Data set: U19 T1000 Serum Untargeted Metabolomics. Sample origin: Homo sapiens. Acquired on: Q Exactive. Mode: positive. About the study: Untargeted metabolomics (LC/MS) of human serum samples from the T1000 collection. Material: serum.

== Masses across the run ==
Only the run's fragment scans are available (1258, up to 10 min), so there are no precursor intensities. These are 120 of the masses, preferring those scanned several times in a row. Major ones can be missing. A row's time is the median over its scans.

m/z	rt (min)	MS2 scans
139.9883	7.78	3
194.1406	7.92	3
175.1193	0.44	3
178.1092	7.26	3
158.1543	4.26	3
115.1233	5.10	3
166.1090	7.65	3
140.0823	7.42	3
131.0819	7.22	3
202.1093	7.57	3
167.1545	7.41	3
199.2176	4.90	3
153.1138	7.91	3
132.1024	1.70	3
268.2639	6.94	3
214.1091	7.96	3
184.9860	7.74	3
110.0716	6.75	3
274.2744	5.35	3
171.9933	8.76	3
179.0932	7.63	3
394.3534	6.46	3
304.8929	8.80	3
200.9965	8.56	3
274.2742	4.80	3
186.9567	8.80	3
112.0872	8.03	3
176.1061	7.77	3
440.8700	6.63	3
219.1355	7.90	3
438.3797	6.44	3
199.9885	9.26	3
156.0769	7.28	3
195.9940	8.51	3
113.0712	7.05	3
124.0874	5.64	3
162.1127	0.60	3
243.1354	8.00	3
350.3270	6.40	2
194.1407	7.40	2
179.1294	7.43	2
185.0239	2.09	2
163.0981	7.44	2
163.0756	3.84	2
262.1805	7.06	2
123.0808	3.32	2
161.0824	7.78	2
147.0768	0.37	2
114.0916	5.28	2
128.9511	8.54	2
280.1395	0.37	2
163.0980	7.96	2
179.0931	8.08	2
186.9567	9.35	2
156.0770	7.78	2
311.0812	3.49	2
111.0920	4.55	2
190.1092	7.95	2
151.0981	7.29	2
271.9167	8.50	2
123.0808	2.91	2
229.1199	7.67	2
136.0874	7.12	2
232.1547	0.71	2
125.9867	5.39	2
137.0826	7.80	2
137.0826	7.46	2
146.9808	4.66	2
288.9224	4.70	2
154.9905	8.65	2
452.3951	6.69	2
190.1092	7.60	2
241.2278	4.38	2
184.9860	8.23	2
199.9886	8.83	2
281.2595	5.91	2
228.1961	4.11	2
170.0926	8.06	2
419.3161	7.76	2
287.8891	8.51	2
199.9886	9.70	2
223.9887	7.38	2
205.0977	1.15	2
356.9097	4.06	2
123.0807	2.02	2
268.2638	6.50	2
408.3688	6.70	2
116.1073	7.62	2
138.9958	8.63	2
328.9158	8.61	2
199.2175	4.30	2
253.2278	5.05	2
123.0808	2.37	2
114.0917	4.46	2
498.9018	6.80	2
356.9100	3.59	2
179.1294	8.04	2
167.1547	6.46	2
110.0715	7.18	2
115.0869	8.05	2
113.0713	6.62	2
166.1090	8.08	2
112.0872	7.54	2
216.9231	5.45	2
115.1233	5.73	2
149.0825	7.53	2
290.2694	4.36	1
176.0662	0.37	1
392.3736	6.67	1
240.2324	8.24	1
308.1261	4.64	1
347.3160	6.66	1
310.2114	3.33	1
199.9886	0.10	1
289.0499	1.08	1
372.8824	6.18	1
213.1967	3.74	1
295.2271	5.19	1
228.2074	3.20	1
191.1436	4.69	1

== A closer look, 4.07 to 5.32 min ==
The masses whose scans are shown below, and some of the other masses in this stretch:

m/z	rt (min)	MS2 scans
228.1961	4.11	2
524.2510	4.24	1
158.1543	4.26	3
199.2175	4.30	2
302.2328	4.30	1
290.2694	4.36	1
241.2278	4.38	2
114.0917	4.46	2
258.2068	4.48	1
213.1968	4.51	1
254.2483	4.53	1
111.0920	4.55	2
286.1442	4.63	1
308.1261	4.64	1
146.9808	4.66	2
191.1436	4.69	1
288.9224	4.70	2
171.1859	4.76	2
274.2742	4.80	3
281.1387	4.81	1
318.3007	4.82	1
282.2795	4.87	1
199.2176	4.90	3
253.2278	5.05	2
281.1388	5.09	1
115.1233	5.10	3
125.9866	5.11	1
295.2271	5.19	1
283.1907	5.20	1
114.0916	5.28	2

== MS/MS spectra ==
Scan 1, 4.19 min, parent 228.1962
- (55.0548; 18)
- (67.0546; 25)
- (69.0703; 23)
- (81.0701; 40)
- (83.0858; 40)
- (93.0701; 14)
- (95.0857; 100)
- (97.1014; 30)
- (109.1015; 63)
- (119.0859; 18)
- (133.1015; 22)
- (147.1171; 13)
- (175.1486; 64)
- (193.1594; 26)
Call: The ion is C13H26NO2+.
Annotated peaks: 55.0548 C4H7+; 67.0546 C5H7+; 69.0703 C5H9+; 81.0701 C6H9+; 83.0858 C6H11+; 93.0701 C7H9+; 95.0857 C7H11+; 97.1014 C7H13+; 109.1015 C8H13+; 119.0859 C9H11+; 133.1015 C10H13+; 147.1171 C11H15+; 175.1486 C13H19+; 193.1594 C13H21O+

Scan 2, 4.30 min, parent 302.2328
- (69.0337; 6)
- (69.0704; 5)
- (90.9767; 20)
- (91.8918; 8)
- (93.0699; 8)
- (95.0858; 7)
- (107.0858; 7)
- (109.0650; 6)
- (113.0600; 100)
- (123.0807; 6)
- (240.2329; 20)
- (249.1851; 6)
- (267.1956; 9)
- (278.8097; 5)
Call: The ion is C16H32NO4+.
Annotated peaks: 69.0337 C4H5O+; 69.0704 C5H9+; 93.0699 C7H9+; 95.0858 C7H11+; 107.0858 C8H11+; 109.0650 C7H9O+; 113.0600 C6H9O2+; 123.0807 C8H11O+; 240.2329 C15H30NO+; 249.1851 C16H25O2+; 267.1956 C16H27O3+

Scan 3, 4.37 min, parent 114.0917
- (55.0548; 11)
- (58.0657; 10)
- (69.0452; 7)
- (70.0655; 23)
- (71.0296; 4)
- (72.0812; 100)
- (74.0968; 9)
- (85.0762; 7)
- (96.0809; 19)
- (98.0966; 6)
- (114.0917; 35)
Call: The ion is C6H12NO+.
Annotated peaks: 55.0548 C4H7+; 58.0657 C3H8N+; 70.0655 C4H8N+; 72.0812 C4H10N+; 96.0809 C6H10N+; 114.0917 C6H12NO+ precursor

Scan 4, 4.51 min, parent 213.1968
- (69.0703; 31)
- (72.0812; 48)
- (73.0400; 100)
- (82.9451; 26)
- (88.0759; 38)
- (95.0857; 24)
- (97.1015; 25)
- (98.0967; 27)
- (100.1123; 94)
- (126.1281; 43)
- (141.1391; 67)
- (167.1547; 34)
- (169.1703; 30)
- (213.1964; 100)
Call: Ion C12H25N2O+, likely [M+H]+ of C12H24N2O; structure open.
Chance of each structure for C12H24N2O [M+H]+: C=CCCCCCCCCCNC(N)=O (in silico): 12%; not listed: 88%
Annotated peaks: 69.0703 C5H9+; 72.0812 C4H10N+; 73.0400 C2H5N2O+; 88.0759 C4H10NO+; 95.0857 C7H11+; 97.1015 C7H13+; 98.0967 C6H12N+; 100.1123 C6H14N+; 126.1281 C8H16N+; 141.1391 C8H17N2+; 167.1547 C10H19N2+; 169.1703 C10H21N2+; 213.1964 C12H25N2O+ precursor

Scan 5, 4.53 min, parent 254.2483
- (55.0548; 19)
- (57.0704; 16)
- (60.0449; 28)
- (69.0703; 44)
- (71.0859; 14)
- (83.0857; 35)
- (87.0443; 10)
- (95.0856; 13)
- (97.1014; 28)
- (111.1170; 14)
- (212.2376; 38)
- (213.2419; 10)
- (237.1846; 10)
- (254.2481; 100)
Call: The ion is C16H32NO+.
Chance of each structure: N-[(Z)-tetradec-9-enyl]acetamide, CCCCC=CCCCCCCCCNC(C)=O as [M+H]+: 12%; N-(3-hydroxytetradecan-2-yl)acetamide, CCCCCCCCCCCC(O)C(C)NC(C)=O as [M+H-H2O]+: 7%; not listed: 81%
Annotated peaks: 55.0548 C4H7+; 57.0704 C4H9+; 60.0449 C2H6NO+; 69.0703 C5H9+; 71.0859 C5H11+; 83.0857 C6H11+; 95.0856 C7H11+; 97.1014 C7H13+; 111.1170 C8H15+; 212.2376 C14H30N+; 254.2481 C16H32NO+ precursor

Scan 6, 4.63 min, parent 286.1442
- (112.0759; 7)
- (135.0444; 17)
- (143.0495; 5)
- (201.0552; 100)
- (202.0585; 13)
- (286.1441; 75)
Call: Putatively Piperine (C17H19NO3, [M+H]+): O=C(C=CC=Cc1ccc2c(c1)OCO2)N1CCCCC1.
Annotated peaks: 112.0759 C6H10NO+ from *C(=O)N1CCCCC1; 135.0444 C8H7O2+; 143.0495 C10H7O+; 201.0552 C12H9O3+ from *C(=O)C=CC=Cc1ccc2c(c1)OCO2; 286.1441 C17H20NO3+ precursor

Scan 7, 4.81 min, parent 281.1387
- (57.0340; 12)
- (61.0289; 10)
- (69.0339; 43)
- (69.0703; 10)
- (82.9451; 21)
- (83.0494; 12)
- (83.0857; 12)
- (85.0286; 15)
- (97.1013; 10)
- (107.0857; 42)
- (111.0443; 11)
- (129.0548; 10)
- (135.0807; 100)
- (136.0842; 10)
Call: The ion is C15H21O5+.
Chance of each structure for C15H22O6 [M+H-H2O]+: Cc1ccc(C2OC(CO)C(O)C(C(O)CO)O2)cc1C: 27%; Cc1ccc(C2OCC(O)C(C(O)C(O)CO)O2)cc1C: 9%; Cc1ccc(C2OCC(O)C(C(O)C(O)CO)O2)c(C)c1: 7%; not listed: 57%
Annotated peaks: 57.0340 C3H5O+; 61.0289 C2H5O2+; 69.0339 C4H5O+; 69.0703 C5H9+; 83.0494 C5H7O+; 83.0857 C6H11+; 85.0286 C4H5O2+; 97.1013 C7H13+; 107.0857 C8H11+; 111.0443 C6H7O2+; 129.0548 C6H9O3+; 135.0807 C9H11O+

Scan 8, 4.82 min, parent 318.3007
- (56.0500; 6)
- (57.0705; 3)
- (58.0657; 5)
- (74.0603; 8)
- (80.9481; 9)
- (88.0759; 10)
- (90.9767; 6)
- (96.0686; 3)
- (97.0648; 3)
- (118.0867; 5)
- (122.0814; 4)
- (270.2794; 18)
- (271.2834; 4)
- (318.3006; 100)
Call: The ion is C18H40NO3+.
Annotated peaks: 56.0500 C3H6N+; 57.0705 C4H9+; 58.0657 C3H8N+; 74.0603 C3H8NO+; 88.0759 C4H10NO+; 97.0648 C6H9O+; 118.0867 C5H12NO2+; 122.0814 C4H12NO3+; 270.2794 C17H36NO+; 318.3006 C18H40NO3+ precursor

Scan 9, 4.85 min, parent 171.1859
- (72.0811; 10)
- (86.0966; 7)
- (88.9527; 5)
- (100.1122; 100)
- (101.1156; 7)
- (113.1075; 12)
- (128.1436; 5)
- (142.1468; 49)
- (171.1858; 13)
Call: Ion C10H23N2+, likely [M+H]+ of C10H22N2; structure open.
Chance of each structure for C10H22N2 [M+H]+: N,N,N',N'-tetraethylethene-1,2-diamine, CCN(C=CN(CC)CC)CC: 17%; not listed: 83%
Annotated peaks: 72.0811 C4H10N+; 86.0966 C5H12N+; 100.1122 C6H14N+; 113.1075 C6H13N2+; 128.1436 C8H18N+; 171.1858 C10H23N2+ precursor

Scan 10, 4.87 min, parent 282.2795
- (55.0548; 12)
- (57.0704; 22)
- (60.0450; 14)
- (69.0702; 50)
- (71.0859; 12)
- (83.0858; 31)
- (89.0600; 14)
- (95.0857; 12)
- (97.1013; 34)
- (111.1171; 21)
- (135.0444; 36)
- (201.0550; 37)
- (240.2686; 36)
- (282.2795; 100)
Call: The ion is C18H36NO+.
Chance of each structure: N-[(2S,3R)-3-hydroxyhexadecan-2-yl]acetamide, CCCCCCCCCCCCCC(O)C(C)NC(C)=O as [M+H-H2O]+: 24%; N-[(E)-hexadec-2-enyl]acetamide, CCCCCCCCCCCCCC=CCNC(C)=O as [M+H]+: 5%; not listed: 71%
Annotated peaks: 55.0548 C4H7+; 57.0704 C4H9+; 60.0450 C2H6NO+; 69.0702 C5H9+; 71.0859 C5H11+; 83.0858 C6H11+; 95.0857 C7H11+; 97.1013 C7H13+; 111.1171 C8H15+; 240.2686 C16H34N+; 282.2795 C18H36NO+ precursor

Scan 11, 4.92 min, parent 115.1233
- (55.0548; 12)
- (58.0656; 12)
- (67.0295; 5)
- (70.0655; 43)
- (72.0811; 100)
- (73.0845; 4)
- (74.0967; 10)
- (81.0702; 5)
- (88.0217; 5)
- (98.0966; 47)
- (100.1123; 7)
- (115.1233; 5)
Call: The ion is C6H15N2+.
Annotated peaks: 55.0548 C4H7+; 58.0656 C3H8N+; 70.0655 C4H8N+; 72.0811 C4H10N+; 74.0967 C4H12N+; 98.0966 C6H12N+; 115.1233 C6H15N2+ precursor

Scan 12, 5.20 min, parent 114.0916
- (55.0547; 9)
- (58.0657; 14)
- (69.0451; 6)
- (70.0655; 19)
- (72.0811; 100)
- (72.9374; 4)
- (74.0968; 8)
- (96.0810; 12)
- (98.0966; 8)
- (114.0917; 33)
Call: The ion is C6H12NO+.
Annotated peaks: 55.0547 C4H7+; 58.0657 C3H8N+; 70.0655 C4H8N+; 72.0811 C4H10N+; 96.0810 C6H10N+; 114.0917 C6H12NO+ precursor

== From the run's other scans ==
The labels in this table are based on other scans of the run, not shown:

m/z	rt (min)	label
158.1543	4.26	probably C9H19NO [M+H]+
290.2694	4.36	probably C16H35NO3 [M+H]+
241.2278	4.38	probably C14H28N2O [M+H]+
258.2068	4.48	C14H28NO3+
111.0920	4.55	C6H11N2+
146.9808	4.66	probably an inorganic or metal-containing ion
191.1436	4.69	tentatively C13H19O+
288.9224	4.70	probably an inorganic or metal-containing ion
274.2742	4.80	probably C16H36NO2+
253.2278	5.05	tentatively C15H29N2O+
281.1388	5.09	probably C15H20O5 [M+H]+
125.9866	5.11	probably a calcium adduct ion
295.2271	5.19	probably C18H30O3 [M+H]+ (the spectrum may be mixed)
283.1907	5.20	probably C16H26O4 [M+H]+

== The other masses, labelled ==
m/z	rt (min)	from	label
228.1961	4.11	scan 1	C13H26NO2+
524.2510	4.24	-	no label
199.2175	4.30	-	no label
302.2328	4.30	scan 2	C16H32NO4+
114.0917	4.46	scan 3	C6H12NO+
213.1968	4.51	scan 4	probably C12H24N2O [M+H]+
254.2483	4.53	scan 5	C16H32NO+
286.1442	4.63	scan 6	putatively Piperine, C17H19NO3 [M+H]+
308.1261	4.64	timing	probably [M+Na]+ of the molecule that gives 286.1442 (putatively Piperine)
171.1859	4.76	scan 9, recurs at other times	probably C10H22N2 [M+H]+ (perhaps background, or a peak's tail)
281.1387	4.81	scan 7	C15H21O5+
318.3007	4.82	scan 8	C18H40NO3+
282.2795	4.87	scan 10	C18H36NO+
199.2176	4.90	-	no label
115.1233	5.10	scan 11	C6H15N2+
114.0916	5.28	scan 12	C6H12NO+

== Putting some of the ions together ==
- At 4.63 min, 2 masses probably come from one molecule, putatively Piperine (C17H19NO3): 286.1442 [M+H]+ and 308.1261 [M+Na]+.